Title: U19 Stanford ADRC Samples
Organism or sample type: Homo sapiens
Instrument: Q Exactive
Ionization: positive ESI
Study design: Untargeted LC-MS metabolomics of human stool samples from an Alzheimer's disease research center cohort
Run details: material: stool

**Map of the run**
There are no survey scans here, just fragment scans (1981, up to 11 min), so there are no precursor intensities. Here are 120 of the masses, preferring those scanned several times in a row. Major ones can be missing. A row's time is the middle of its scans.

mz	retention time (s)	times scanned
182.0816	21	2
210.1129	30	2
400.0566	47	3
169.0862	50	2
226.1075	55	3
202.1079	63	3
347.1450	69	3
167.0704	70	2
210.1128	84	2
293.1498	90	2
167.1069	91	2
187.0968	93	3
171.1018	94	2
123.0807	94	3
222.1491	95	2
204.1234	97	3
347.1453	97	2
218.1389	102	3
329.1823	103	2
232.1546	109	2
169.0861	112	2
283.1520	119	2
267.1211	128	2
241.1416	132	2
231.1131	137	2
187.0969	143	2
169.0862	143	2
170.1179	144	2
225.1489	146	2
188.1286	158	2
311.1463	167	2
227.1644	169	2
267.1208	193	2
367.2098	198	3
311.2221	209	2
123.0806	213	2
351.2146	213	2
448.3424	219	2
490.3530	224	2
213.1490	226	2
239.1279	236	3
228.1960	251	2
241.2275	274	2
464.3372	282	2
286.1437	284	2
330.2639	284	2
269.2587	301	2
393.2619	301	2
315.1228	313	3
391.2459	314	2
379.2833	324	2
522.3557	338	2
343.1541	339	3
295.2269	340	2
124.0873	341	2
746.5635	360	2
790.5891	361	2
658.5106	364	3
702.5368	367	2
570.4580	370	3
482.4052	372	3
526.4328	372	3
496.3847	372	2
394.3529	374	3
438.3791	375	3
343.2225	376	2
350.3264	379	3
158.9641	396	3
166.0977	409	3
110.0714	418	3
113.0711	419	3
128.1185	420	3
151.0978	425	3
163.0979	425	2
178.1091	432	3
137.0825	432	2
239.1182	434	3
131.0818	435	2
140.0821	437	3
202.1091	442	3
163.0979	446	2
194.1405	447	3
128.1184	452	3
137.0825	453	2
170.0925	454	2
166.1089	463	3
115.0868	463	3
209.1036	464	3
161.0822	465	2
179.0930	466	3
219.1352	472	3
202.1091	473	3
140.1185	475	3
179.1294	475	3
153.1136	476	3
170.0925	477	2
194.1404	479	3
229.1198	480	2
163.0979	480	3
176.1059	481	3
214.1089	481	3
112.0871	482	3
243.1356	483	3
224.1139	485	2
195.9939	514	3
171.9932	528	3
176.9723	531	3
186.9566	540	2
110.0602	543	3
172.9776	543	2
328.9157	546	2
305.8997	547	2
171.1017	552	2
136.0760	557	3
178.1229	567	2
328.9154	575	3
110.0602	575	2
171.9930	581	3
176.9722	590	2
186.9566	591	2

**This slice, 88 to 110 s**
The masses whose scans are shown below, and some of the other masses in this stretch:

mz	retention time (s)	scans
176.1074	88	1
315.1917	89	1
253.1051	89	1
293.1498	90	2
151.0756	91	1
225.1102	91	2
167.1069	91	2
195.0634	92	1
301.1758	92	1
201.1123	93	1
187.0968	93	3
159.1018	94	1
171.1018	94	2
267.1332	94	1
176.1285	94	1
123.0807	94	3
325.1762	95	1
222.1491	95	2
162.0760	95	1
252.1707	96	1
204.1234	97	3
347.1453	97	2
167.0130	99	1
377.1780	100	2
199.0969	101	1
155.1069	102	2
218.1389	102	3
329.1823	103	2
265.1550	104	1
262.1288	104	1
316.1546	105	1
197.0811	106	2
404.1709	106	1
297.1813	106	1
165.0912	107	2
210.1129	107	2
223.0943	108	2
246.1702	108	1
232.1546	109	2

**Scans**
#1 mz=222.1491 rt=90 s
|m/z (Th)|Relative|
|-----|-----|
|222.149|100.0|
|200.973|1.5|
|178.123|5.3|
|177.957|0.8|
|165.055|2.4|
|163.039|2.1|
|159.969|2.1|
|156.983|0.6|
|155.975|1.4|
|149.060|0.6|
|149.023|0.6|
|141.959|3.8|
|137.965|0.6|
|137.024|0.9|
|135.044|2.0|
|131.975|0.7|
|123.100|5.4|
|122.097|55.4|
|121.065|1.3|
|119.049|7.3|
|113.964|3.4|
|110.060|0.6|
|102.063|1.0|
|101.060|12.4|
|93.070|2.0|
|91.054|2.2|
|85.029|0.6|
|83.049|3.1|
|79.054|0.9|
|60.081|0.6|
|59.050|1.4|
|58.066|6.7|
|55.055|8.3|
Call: Composition C13H20NO2+; not identified further. Estimated probability 0.93.
Peak formulas, by exact mass: 55.055 C4H7+ (C9H13NO2 lost); 58.066 C3H8N+ (C10H12O2 lost); 83.049 C5H7O+ (C8H13NO lost); 101.060 C5H9O2+ (C8H11N lost); 119.049 C8H7O+ (C5H13NO lost); 122.097 C8H12N+ (C5H8O2 lost); 178.123 C11H16NO+ (C2H4O lost); 222.149 C13H20NO2+ precursor

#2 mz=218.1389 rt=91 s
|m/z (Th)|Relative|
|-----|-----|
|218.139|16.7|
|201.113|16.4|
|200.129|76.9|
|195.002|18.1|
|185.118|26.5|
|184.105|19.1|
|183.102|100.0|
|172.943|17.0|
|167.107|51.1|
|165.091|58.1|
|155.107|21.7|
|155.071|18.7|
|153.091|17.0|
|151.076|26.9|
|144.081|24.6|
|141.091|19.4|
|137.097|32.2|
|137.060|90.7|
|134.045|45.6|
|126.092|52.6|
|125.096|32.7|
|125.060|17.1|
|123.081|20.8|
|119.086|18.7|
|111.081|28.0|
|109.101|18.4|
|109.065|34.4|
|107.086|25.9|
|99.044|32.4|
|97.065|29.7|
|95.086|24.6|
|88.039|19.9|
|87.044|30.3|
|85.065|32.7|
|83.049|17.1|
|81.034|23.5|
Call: Composition C10H20NO4+; not identified further. Estimated probability 0.99.
Peak formulas, by exact mass: 81.034 C5H5O+; 83.049 C5H7O+ (C5H13NO3 lost); 85.065 C5H9O+ (C5H11NO3 lost); 87.044 C4H7O2+ (C6H13NO2 lost); 95.086 C7H11+ (C3H9NO4 lost); 97.065 C6H9O+ (C4H11NO3 lost); 99.044 C5H7O2+ (C5H13NO2 lost); 107.086 C8H11+; 109.065 C7H9O+; 109.101 C8H13+ (C2H7NO4 lost); 111.081 C7H11O+ (C3H9NO3 lost); 119.086 C9H11+; 123.081 C8H11O+; 125.060 C7H9O2+; 125.096 C8H13O+ (C2H7NO3 lost); 137.060 C8H9O2+; 137.097 C9H13O+; 141.091 C8H13O2+ (C2H7NO2 lost); 151.076 C9H11O2+; 153.091 C9H13O2+; 155.071 C8H11O3+; 155.107 C9H15O2+ (CH5NO2 lost); 165.091 C10H13O2+ (2 H2O + NH3 lost); 183.102 C10H15O3+ (H2O + NH3 lost); 200.129 C10H18NO3+ (H2O lost); 201.113 C10H17O4+ (NH3 lost); 218.139 C10H20NO4+ precursor

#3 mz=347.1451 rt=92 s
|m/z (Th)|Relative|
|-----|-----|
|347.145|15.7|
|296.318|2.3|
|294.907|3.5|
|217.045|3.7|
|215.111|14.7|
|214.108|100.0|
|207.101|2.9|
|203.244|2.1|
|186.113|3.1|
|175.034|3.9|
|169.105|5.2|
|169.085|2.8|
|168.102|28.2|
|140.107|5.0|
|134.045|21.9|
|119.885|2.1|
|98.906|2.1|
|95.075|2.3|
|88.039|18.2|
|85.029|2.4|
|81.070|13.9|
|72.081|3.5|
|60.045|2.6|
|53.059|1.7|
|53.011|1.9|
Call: [M+H]+ of C14H22N2O8; best candidate, uncertain: Cyclohexane-1,2-diaminetetraacetic acid, O=C(O)CN(CC(=O)O)C1CCCCC1N(CC(=O)O)CC(=O)O. Estimated probability 0.55. Class: Carboxylic acids and derivatives.
Peak formulas, by exact mass: 81.070 C6H9+; 88.039 C3H6NO2+; 134.045 C4H8NO4+; 140.107 C8H14NO+; 168.102 C9H14NO2+ (C5H9NO6 lost); 214.108 C10H16NO4+ (C4H7NO4 lost); 347.145 C14H23N2O8+ precursor
Possible structures for C14H22N2O8 [M+H]+ (probability): 55% Cyclohexane-1,2-diaminetetraacetic acid, O=C(O)CN(CC(=O)O)C1CCCCC1N(CC(=O)O)CC(=O)O; 45% not listed

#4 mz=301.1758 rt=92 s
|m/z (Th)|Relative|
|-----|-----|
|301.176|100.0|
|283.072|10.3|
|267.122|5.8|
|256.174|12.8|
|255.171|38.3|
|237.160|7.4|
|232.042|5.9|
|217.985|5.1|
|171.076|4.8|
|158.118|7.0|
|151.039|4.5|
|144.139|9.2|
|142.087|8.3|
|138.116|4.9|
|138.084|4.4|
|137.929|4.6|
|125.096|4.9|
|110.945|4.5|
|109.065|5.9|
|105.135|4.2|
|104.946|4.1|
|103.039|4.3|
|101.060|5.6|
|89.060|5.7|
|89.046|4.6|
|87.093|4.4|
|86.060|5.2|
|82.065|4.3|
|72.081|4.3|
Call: Best ion formula, uncertain: C14H25N2O5+. Estimated probability 0.61.
Peak formulas, by exact mass: 72.081 C4H10N+; 82.065 C5H8N+; 86.060 C4H8NO+; 89.060 C4H9O2+; 101.060 C5H9O2+; 103.039 C4H7O3+ (C10H18N2O2 lost); 109.065 C7H9O+ (C7H16N2O4 lost); 125.096 C8H13O+ (C6H12N2O4 lost); 142.087 C7H12NO2+ (C7H13NO3 lost); 144.139 C8H18NO+ (C6H7NO4 lost); 151.039 C8H7O3+; 158.118 C8H16NO2+ (C6H9NO3 lost); 171.076 C7H11N2O3+ (C7H14O2 lost); 237.160 C13H21N2O2+ (CH2O2 + H2O lost); 255.171 C13H23N2O3+ (CH2O2 lost); 301.176 C14H25N2O5+ precursor

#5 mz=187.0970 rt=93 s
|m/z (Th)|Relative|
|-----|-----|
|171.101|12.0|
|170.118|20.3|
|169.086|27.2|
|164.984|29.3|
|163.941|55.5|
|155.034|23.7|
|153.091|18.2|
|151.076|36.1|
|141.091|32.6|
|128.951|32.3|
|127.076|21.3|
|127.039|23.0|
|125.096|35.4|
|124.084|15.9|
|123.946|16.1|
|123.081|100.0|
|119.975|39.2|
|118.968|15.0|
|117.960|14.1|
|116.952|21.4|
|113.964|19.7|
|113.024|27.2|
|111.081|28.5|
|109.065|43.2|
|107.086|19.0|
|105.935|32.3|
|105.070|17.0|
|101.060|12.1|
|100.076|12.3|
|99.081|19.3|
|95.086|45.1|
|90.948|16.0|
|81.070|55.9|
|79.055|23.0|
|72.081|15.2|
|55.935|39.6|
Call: Composition C9H15O4+; not identified further. Estimated probability 0.97.
Peak formulas, by exact mass: 79.055 C6H7+ (C3H8O4 lost); 81.070 C6H9+ (C3H6O4 lost); 95.086 C7H11+ (C2H4O4 lost); 99.081 C6H11O+ (C3H4O3 lost); 101.060 C5H9O2+ (C4H6O2 lost); 105.070 C8H9+; 107.086 C8H11+ (CH4O4 lost); 109.065 C7H9O+ (C2H6O3 lost); 111.081 C7H11O+ (C2H4O3 lost); 113.024 C5H5O3+ (C4H10O lost); 123.081 C8H11O+ (CH2O2 + H2O lost); 125.096 C8H13O+ (CH2O3 lost); 127.039 C6H7O3+ (C3H8O lost); 127.076 C7H11O2+ (C2H4O2 lost); 141.091 C8H13O2+ (CH2O2 lost); 151.076 C9H11O2+ (2 H2O lost); 169.086 C9H13O3+ (H2O lost)

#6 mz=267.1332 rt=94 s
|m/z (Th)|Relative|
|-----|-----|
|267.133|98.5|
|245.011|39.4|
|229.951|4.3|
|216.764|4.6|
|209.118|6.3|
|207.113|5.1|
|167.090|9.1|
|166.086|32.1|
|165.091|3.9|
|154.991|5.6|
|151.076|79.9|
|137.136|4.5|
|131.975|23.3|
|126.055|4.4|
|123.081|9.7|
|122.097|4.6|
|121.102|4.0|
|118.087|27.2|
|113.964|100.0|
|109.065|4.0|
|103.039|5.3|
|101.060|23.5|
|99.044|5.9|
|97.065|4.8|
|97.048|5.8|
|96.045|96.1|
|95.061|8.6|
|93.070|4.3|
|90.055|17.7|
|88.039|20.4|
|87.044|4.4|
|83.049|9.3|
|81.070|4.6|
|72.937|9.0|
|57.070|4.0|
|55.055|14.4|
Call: Composition C13H19N2O4+; not identified further. Estimated probability 0.91.
Peak formulas, by exact mass: 55.055 C4H7+; 57.070 C4H9+; 81.070 C6H9+ (C7H10N2O4 lost); 83.049 C5H7O+ (C8H12N2O3 lost); 87.044 C4H7O2+ (C9H12N2O2 lost); 88.039 C3H6NO2+ (C10H13NO2 lost); 90.055 C3H8NO2+ (C10H11NO2 lost); 93.070 C7H9+ (C6H10N2O4 lost); 95.061 C5H7N2+ (C8H12O4 lost); 96.045 C5H6NO+ (C8H13NO3 lost); 97.065 C6H9O+ (C7H10N2O3 lost); 99.044 C5H7O2+ (C8H12N2O2 lost); 101.060 C5H9O2+ (C8H10N2O2 lost); 103.039 C4H7O3+ (C9H12N2O lost); 118.087 C5H12NO2+ (C8H7NO2 lost); 121.102 C9H13+ (C4H6N2O4 lost); 122.097 C8H12N+ (C5H7NO4 lost); 123.081 C8H11O+ (C5H8N2O3 lost); 126.055 C6H8NO2+ (C7H11NO2 lost); 151.076 C9H11O2+ (C4H8N2O2 lost); 166.086 C9H12NO2+ (C4H7NO2 lost); 207.113 C11H15N2O2+ (C2H4O2 lost); 209.118 C12H17O3+ (CH2N2O lost); 267.133 C13H19N2O4+ precursor

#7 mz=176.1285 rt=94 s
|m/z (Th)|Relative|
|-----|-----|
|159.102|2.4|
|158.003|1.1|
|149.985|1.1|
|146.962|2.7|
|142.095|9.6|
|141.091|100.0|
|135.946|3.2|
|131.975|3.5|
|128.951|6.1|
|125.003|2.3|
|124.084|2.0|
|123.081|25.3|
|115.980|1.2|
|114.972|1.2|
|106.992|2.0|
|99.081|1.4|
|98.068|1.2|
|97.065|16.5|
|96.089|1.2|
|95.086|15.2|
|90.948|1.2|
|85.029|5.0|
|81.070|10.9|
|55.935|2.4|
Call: Ion C8H18NO3+, likely [M+NH4]+ of C8H14O3; structure open. Estimated probability 0.94.
Peak formulas, by exact mass: 81.070 C6H9+; 85.029 C4H5O2+; 95.086 C7H11+; 97.065 C6H9O+; 123.081 C8H11O+ (2 H2O + NH3 lost); 141.091 C8H13O2+ (H2O + NH3 lost)
Possible structures for C8H14O3 [M+NH4]+ (probability): 5% 5-ethyl-5-[(1R)-1-hydroxyethyl]oxolan-2-one, CCC1(C(C)O)CCC(=O)O1; 5% 4-ethyl-5-oxohexanoic acid, CCC(CCC(=O)O)C(C)=O; 4% 6-(1-hydroxyethyl)-5-methyloxan-2-one, CC(O)C1OC(=O)CCC1C; 86% not listed

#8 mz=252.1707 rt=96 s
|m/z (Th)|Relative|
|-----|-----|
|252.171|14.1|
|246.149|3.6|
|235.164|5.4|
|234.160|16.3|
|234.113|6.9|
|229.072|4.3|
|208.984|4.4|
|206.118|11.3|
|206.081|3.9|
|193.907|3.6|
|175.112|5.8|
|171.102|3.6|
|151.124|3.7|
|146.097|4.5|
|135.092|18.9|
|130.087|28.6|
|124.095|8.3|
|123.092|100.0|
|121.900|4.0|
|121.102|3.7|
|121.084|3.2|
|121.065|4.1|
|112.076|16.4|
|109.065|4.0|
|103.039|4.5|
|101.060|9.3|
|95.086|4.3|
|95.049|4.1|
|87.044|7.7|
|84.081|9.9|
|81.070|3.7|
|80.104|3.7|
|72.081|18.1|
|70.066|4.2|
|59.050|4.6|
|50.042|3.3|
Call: Composition C13H22N3O2+; not identified further. Estimated probability 0.90.
Peak formulas, by exact mass: 59.050 C3H7O+ (C10H15N3O lost); 70.066 C4H8N+ (C9H14N2O2 lost); 72.081 C4H10N+ (C9H12N2O2 lost); 84.081 C5H10N+ (C8H12N2O2 lost); 87.044 C4H7O2+ (C9H15N3 lost); 95.049 C6H7O+ (C7H15N3O lost); 95.086 C7H11+ (C6H11N3O2 lost); 101.060 C5H9O2+ (C8H13N3 lost); 109.065 C7H9O+ (C6H13N3O lost); 112.076 C6H10NO+ (C7H12N2O lost); 121.065 C8H9O+ (C5H13N3O lost); 123.092 C7H11N2+ (C6H11NO2 lost); 130.087 C6H12NO2+ (C7H10N2 lost); 135.092 C8H11N2+ (C5H11NO2 lost); 146.097 C10H12N+ (C3H10N2O2 lost); 175.112 C12H15O+ (CH7N3O lost); 206.118 C12H16NO2+ (CH6N2 lost); 234.160 C13H20N3O+ (H2O lost); 252.171 C13H22N3O2+ precursor

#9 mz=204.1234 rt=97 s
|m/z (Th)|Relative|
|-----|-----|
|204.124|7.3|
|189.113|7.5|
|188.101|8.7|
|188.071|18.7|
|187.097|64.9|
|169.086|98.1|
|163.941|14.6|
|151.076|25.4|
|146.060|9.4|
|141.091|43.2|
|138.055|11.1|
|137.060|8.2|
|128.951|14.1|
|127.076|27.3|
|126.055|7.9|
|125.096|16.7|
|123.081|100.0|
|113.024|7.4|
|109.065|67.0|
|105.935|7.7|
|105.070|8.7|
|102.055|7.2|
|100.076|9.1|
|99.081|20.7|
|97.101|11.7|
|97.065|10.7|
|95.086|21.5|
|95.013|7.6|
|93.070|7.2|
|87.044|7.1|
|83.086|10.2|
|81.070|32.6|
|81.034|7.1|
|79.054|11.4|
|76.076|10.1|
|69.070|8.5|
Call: Composition C9H18NO4+; not identified further. Estimated probability 1.00.
Peak formulas, by exact mass: 69.070 C5H9+ (C4H9NO4 lost); 79.054 C6H7+; 81.034 C5H5O+; 81.070 C6H9+ (C3H9NO4 lost); 83.086 C6H11+ (C3H7NO4 lost); 87.044 C4H7O2+ (C5H11NO2 lost); 93.070 C7H9+; 95.013 C5H3O2+; 95.086 C7H11+ (C2H7NO4 lost); 97.065 C6H9O+ (C3H9NO3 lost); 97.101 C7H13+ (C2H5NO4 lost); 99.081 C6H11O+ (C3H7NO3 lost); 105.070 C8H9+; 109.065 C7H9O+; 123.081 C8H11O+; 125.096 C8H13O+ (CH5NO3 lost); 127.076 C7H11O2+ (C2H7NO2 lost); 137.060 C8H9O2+; 141.091 C8H13O2+ (CH5NO2 lost); 151.076 C9H11O2+ (2 H2O + NH3 lost); 169.086 C9H13O3+ (H2O + NH3 lost); 187.097 C9H15O4+ (NH3 lost); 204.124 C9H18NO4+ precursor

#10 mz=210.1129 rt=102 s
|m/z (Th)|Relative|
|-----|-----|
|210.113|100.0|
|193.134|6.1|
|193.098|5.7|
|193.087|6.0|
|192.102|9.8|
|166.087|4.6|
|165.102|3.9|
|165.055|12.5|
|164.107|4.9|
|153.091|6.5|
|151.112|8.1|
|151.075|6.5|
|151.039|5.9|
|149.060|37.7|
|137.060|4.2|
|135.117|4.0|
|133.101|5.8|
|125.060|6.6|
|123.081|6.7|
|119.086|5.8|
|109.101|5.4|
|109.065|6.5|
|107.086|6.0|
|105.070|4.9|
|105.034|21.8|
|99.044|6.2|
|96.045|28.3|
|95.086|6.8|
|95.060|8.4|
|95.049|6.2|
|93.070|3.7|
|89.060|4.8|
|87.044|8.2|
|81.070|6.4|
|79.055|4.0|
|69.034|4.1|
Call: Composition C11H16NO3+; not identified further. Estimated probability 0.98.
Peak formulas, by exact mass: 69.034 C4H5O+ (C7H11NO2 lost); 79.055 C6H7+ (C5H9NO3 lost); 81.070 C6H9+ (C5H7NO3 lost); 87.044 C4H7O2+ (C7H9NO lost); 93.070 C7H9+ (C4H7NO3 lost); 95.049 C6H7O+ (C5H9NO2 lost); 95.086 C7H11+ (C4H5NO3 lost); 96.045 C5H6NO+ (C6H10O2 lost); 99.044 C5H7O2+ (C6H9NO lost); 105.034 C7H5O+ (C4H11NO2 lost); 105.070 C8H9+ (C3H7NO3 lost); 107.086 C8H11+ (C3H5NO3 lost); 109.065 C7H9O+ (C4H7NO2 lost); 109.101 C8H13+ (C3H3NO3 lost); 119.086 C9H11+ (C2H5NO3 lost); 123.081 C8H11O+ (C3H5NO2 lost); 125.060 C7H9O2+ (C4H7NO lost); 133.101 C10H13+ (CH3NO3 lost); 135.117 C10H15+ (CHNO3 lost); 137.060 C8H9O2+ (C3H7NO lost); 149.060 C9H9O2+ (C2H7NO lost); 151.039 C8H7O3+ (C3H9N lost); 151.075 C9H11O2+ (C2H5NO lost); 151.112 C10H15O+ (CHNO2 lost); 153.091 C9H13O2+ (C2H3NO lost); 164.107 C10H14NO+ (CH2O2 lost); 165.055 C9H9O3+ (C2H7N lost); 166.087 C9H12NO2+ (C2H4O lost); 192.102 C11H14NO2+ (H2O lost); 193.087 C11H13O3+ (NH3 lost); 210.113 C11H16NO3+ precursor

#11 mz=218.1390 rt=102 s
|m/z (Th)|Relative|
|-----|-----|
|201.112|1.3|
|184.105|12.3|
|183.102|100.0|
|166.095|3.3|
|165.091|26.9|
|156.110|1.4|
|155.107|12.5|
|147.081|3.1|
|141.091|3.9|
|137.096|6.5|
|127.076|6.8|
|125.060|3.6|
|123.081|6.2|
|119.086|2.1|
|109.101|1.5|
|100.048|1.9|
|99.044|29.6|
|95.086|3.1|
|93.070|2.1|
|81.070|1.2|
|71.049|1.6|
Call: Ion C10H20NO4+, likely [M+NH4]+ of C10H16O4; structure open. Estimated probability 0.99.
Peak formulas, by exact mass: 99.044 C5H7O2+ (C5H13NO2 lost); 123.081 C8H11O+; 127.076 C7H11O2+ (C3H9NO2 lost); 137.096 C9H13O+; 155.107 C9H15O2+ (CH5NO2 lost); 165.091 C10H13O2+ (2 H2O + NH3 lost); 183.102 C10H15O3+ (H2O + NH3 lost)
Possible structures for C10H16O4 [M+NH4]+ (probability): 18% 6,9-dioxo-decanoic acid, CC(=O)CCC(=O)CCCCC(=O)O; 82% not listed

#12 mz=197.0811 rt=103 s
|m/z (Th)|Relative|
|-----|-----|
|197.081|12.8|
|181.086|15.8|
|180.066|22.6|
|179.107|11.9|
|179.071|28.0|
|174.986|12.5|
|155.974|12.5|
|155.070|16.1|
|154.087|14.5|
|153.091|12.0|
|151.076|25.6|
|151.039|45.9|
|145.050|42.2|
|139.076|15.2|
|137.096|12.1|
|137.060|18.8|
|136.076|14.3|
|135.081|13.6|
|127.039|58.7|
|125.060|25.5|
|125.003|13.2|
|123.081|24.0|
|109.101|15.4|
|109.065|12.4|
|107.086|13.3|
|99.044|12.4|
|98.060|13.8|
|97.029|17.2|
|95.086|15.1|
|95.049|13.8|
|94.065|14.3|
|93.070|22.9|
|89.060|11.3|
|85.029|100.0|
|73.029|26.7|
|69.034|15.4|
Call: The ion is best explained as C10H13O4+.
Peak formulas, by exact mass: 69.034 C4H5O+ (C6H8O3 lost); 73.029 C3H5O2+ (C7H8O2 lost); 85.029 C4H5O2+ (C6H8O2 lost); 89.060 C4H9O2+ (C6H4O2 lost); 93.070 C7H9+ (C3H4O4 lost); 95.049 C6H7O+ (C4H6O3 lost); 95.086 C7H11+ (C3H2O4 lost); 97.029 C5H5O2+ (C5H8O2 lost); 99.044 C5H7O2+ (C5H6O2 lost); 107.086 C8H11+ (C2H2O4 lost); 109.065 C7H9O+ (C3H4O3 lost); 109.101 C8H13+ (C2O4 lost); 123.081 C8H11O+ (C2H2O3 lost); 125.060 C7H9O2+ (C3H4O2 lost); 127.039 C6H7O3+ (C4H6O lost); 135.081 C9H11O+ (CH2O3 lost); 137.060 C8H9O2+ (C2H4O2 lost); 139.076 C8H11O2+ (C2H2O2 lost); 145.050 C6H9O4+ (C4H4 lost); 151.039 C8H7O3+ (C2H6O lost); 151.076 C9H11O2+ (CH2O2 lost); 153.091 C9H13O2+ (CO2 lost); 155.070 C8H11O3+ (C2H2O lost); 179.071 C10H11O3+ (H2O lost); 197.081 C10H13O4+ precursor

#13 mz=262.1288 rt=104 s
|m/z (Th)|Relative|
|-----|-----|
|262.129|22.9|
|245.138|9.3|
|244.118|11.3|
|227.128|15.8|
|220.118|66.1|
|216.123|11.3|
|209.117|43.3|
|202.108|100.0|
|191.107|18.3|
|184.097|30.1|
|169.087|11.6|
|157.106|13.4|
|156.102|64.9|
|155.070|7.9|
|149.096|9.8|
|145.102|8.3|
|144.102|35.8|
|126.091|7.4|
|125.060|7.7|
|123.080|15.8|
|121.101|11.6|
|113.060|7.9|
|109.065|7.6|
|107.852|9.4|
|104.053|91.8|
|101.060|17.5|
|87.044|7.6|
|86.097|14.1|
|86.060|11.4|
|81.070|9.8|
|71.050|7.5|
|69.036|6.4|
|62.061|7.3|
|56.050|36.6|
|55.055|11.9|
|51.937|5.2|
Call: Ion C11H20NO6+, likely [M+H]+ of C11H19NO6; structure open. Estimated probability 0.90. Class: Carboxylic acids and derivatives.
Peak formulas, by exact mass: 55.055 C4H7+; 56.050 C3H6N+; 62.061 C2H8NO+; 71.050 C4H7O+ (C7H13NO5 lost); 81.070 C6H9+ (C5H11NO6 lost); 86.060 C4H8NO+ (C7H12O5 lost); 86.097 C5H12N+ (C6H8O6 lost); 87.044 C4H7O2+ (C7H13NO4 lost); 101.060 C5H9O2+ (C6H11NO4 lost); 109.065 C7H9O+ (C4H11NO5 lost); 113.060 C6H9O2+ (C5H11NO4 lost); 121.101 C9H13+ (C2H7NO6 lost); 123.080 C8H11O+ (C3H9NO5 lost); 125.060 C7H9O2+ (C4H11NO4 lost); 126.091 C7H12NO+ (C4H8O5 lost); 144.102 C7H14NO2+ (C4H6O4 lost); 149.096 C10H13O+; 155.070 C8H11O3+ (C3H9NO3 lost); 156.102 C8H14NO2+ (C3H6O4 lost); 169.087 C9H13O3+ (C2H7NO3 lost); 184.097 C9H14NO3+ (C2H6O3 lost); 202.108 C9H16NO4+ (C2H4O2 lost); 216.123 C10H18NO4+ (CH2O2 lost); 220.118 C9H18NO5+ (C2H2O lost); 244.118 C11H18NO5+ (H2O lost); 262.129 C11H20NO6+ precursor

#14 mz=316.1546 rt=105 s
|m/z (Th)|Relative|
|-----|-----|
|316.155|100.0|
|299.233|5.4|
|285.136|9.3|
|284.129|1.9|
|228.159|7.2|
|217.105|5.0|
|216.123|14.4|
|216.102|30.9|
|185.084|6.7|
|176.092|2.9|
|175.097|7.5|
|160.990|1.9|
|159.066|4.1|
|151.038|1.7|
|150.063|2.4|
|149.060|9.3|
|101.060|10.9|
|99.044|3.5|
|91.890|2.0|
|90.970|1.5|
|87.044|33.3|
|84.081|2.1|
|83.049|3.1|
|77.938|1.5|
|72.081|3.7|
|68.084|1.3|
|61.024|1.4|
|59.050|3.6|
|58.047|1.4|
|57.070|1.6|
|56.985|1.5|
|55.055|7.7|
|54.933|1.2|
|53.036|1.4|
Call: Composition C18H22NO4+; not identified further. Estimated probability 0.91.
Peak formulas, by exact mass: 55.055 C4H7+; 57.070 C4H9+; 59.050 C3H7O+; 72.081 C4H10N+; 83.049 C5H7O+; 84.081 C5H10N+; 87.044 C4H7O2+; 99.044 C5H7O2+; 101.060 C5H9O2+; 149.060 C9H9O2+ (C9H13NO2 lost); 151.038 C8H7O3+ (C10H15NO lost); 159.066 C7H11O4+ (C11H11N lost); 175.097 C8H15O4+ (C10H7N lost); 176.092 C7H14NO4+ (C11H8 lost); 185.084 C12H11NO+•; 216.102 C13H14NO2+ (C5H8O2 lost); 216.123 C10H18NO4+ (C8H4 lost); 284.129 C17H18NO3+ (CH4O lost); 285.136 C17H19NO3+•; 316.155 C18H22NO4+ precursor

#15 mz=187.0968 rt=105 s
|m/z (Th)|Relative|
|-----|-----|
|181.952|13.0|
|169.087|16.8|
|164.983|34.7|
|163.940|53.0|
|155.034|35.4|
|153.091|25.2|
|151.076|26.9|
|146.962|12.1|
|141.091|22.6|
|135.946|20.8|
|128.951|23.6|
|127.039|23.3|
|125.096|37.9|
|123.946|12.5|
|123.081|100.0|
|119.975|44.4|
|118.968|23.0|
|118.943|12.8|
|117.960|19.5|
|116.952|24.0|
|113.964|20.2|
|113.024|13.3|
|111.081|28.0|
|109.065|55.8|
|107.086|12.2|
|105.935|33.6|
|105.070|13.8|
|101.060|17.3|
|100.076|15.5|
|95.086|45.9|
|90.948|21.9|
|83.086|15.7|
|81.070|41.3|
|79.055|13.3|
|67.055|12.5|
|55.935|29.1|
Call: Composition C9H15O4+; not identified further. Estimated probability 0.99.
Peak formulas, by exact mass: 67.055 C5H7+ (C4H8O4 lost); 79.055 C6H7+ (C3H8O4 lost); 81.070 C6H9+ (C3H6O4 lost); 83.086 C6H11+ (C3H4O4 lost); 95.086 C7H11+ (C2H4O4 lost); 101.060 C5H9O2+ (C4H6O2 lost); 105.070 C8H9+; 107.086 C8H11+ (CH4O4 lost); 109.065 C7H9O+ (C2H6O3 lost); 111.081 C7H11O+ (C2H4O3 lost); 113.024 C5H5O3+ (C4H10O lost); 123.081 C8H11O+ (CH2O2 + H2O lost); 125.096 C8H13O+ (CH2O3 lost); 127.039 C6H7O3+ (C3H8O lost); 141.091 C8H13O2+ (CH2O2 lost); 151.076 C9H11O2+ (2 H2O lost); 169.087 C9H13O3+ (H2O lost)
Possible structures for C9H14O4 [M+H]+ (probability): 6% 5-(2-Methylpropyl)tetrahydro-2-oxo-3-furancarboxylic acid, CC(C)CC1CC(C(=O)O)C(=O)O1; 4% CCC1(O)CC2CC(=O)OC2C1O; 3% 7,8-dioxononanoic acid, CC(=O)C(=O)CCCCCC(=O)O; 87% not listed

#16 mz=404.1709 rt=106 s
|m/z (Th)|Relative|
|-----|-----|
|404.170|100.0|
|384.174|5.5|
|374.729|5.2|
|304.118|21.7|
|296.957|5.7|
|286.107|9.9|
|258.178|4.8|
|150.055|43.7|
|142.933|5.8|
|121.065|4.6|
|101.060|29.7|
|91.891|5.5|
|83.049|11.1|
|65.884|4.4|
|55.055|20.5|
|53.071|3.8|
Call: Best ion formula, uncertain: C21H26NO7+. Estimated probability 0.69.
Peak formulas, by exact mass: 55.055 C4H7+; 83.049 C5H7O+; 101.060 C5H9O2+; 121.065 C8H9O+; 150.055 C8H8NO2+; 286.107 C16H16NO4+ (C5H10O3 lost); 304.118 C16H18NO5+ (C5H8O2 lost); 404.170 C21H26NO7+ precursor

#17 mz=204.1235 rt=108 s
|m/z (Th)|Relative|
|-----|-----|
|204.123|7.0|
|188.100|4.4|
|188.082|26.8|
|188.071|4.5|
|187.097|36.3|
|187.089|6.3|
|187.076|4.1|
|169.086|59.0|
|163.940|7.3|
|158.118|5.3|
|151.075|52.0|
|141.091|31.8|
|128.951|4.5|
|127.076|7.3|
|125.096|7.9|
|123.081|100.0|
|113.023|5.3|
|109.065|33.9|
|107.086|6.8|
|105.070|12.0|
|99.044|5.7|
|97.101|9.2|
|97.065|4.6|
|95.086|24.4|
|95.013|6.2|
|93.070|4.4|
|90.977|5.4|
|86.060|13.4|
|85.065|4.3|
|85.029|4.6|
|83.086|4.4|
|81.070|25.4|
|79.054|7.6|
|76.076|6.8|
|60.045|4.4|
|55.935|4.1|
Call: Composition C9H18NO4+; not identified further. Estimated probability 1.00.
Peak formulas, by exact mass: 79.054 C6H7+; 81.070 C6H9+ (C3H9NO4 lost); 83.086 C6H11+ (C3H7NO4 lost); 85.029 C4H5O2+ (C5H13NO2 lost); 85.065 C5H9O+ (C4H9NO3 lost); 93.070 C7H9+; 95.013 C5H3O2+; 95.086 C7H11+ (C2H7NO4 lost); 97.065 C6H9O+ (C3H9NO3 lost); 97.101 C7H13+ (C2H5NO4 lost); 99.044 C5H7O2+ (C4H11NO2 lost); 105.070 C8H9+; 107.086 C8H11+; 109.065 C7H9O+; 123.081 C8H11O+; 125.096 C8H13O+ (CH5NO3 lost); 127.076 C7H11O2+ (C2H7NO2 lost); 141.091 C8H13O2+ (CH5NO2 lost); 151.075 C9H11O2+ (2 H2O + NH3 lost); 158.118 C8H16NO2+ (CH2O2 lost); 169.086 C9H13O3+ (H2O + NH3 lost); 187.097 C9H15O4+ (NH3 lost); 204.123 C9H18NO4+ precursor

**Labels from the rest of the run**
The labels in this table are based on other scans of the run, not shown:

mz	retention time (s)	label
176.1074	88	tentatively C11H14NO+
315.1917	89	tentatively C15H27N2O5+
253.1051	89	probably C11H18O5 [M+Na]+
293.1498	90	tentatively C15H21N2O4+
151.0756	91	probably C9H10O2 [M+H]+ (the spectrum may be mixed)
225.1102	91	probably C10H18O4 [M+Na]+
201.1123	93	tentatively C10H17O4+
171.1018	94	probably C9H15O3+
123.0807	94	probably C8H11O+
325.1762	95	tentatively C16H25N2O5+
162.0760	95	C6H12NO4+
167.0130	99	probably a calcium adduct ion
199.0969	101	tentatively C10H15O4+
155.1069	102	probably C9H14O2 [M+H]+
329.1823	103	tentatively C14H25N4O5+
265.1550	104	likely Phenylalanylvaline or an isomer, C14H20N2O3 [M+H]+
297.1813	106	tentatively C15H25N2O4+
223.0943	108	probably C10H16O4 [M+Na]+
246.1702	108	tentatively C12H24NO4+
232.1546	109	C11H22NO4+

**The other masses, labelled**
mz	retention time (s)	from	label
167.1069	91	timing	probably [M+H-2H2O]+ of the molecule that gives 225.1102 (C10H18O4)
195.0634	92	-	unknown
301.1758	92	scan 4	tentatively C14H25N2O5+
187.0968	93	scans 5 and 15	C9H15O4+
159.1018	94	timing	probably [M+H]+ of the molecule that gives 176.1285 (C8H14O3)
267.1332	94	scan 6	C13H19N2O4+
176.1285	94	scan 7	probably C8H14O3 [M+NH4]+
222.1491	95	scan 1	C13H20NO2+
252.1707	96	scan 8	C13H22N3O2+
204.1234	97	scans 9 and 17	C9H18NO4+
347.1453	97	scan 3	tentatively Cyclohexane-1,2-diaminetetraacetic acid, C14H22N2O8 [M+H]+, usually a lab contaminant
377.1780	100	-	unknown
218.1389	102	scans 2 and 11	probably C10H16O4 [M+NH4]+
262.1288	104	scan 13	probably C11H19NO6 [M+H]+
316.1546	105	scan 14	C18H22NO4+
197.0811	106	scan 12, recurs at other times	C10H13O4+ (perhaps background, or a peak's tail)
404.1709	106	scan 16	tentatively C21H26NO7+
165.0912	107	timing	probably [M+H-2H2O]+ of the molecule that gives 218.1389 (C10H16O4)
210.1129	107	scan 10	C11H16NO3+

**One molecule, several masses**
- At 91 s, 2 masses probably come from one molecule, C10H18O4: 225.1102 [M+Na]+ and 167.1069 [M+H-2H2O]+.
- At 94 s, 2 masses probably come from one molecule, C8H14O3: 176.1285 [M+NH4]+ and 159.1018 [M+H]+.
- At 102 s, 2 masses probably come from one molecule, C10H16O4: 218.1389 [M+NH4]+ and 165.0912 [M+H-2H2O]+.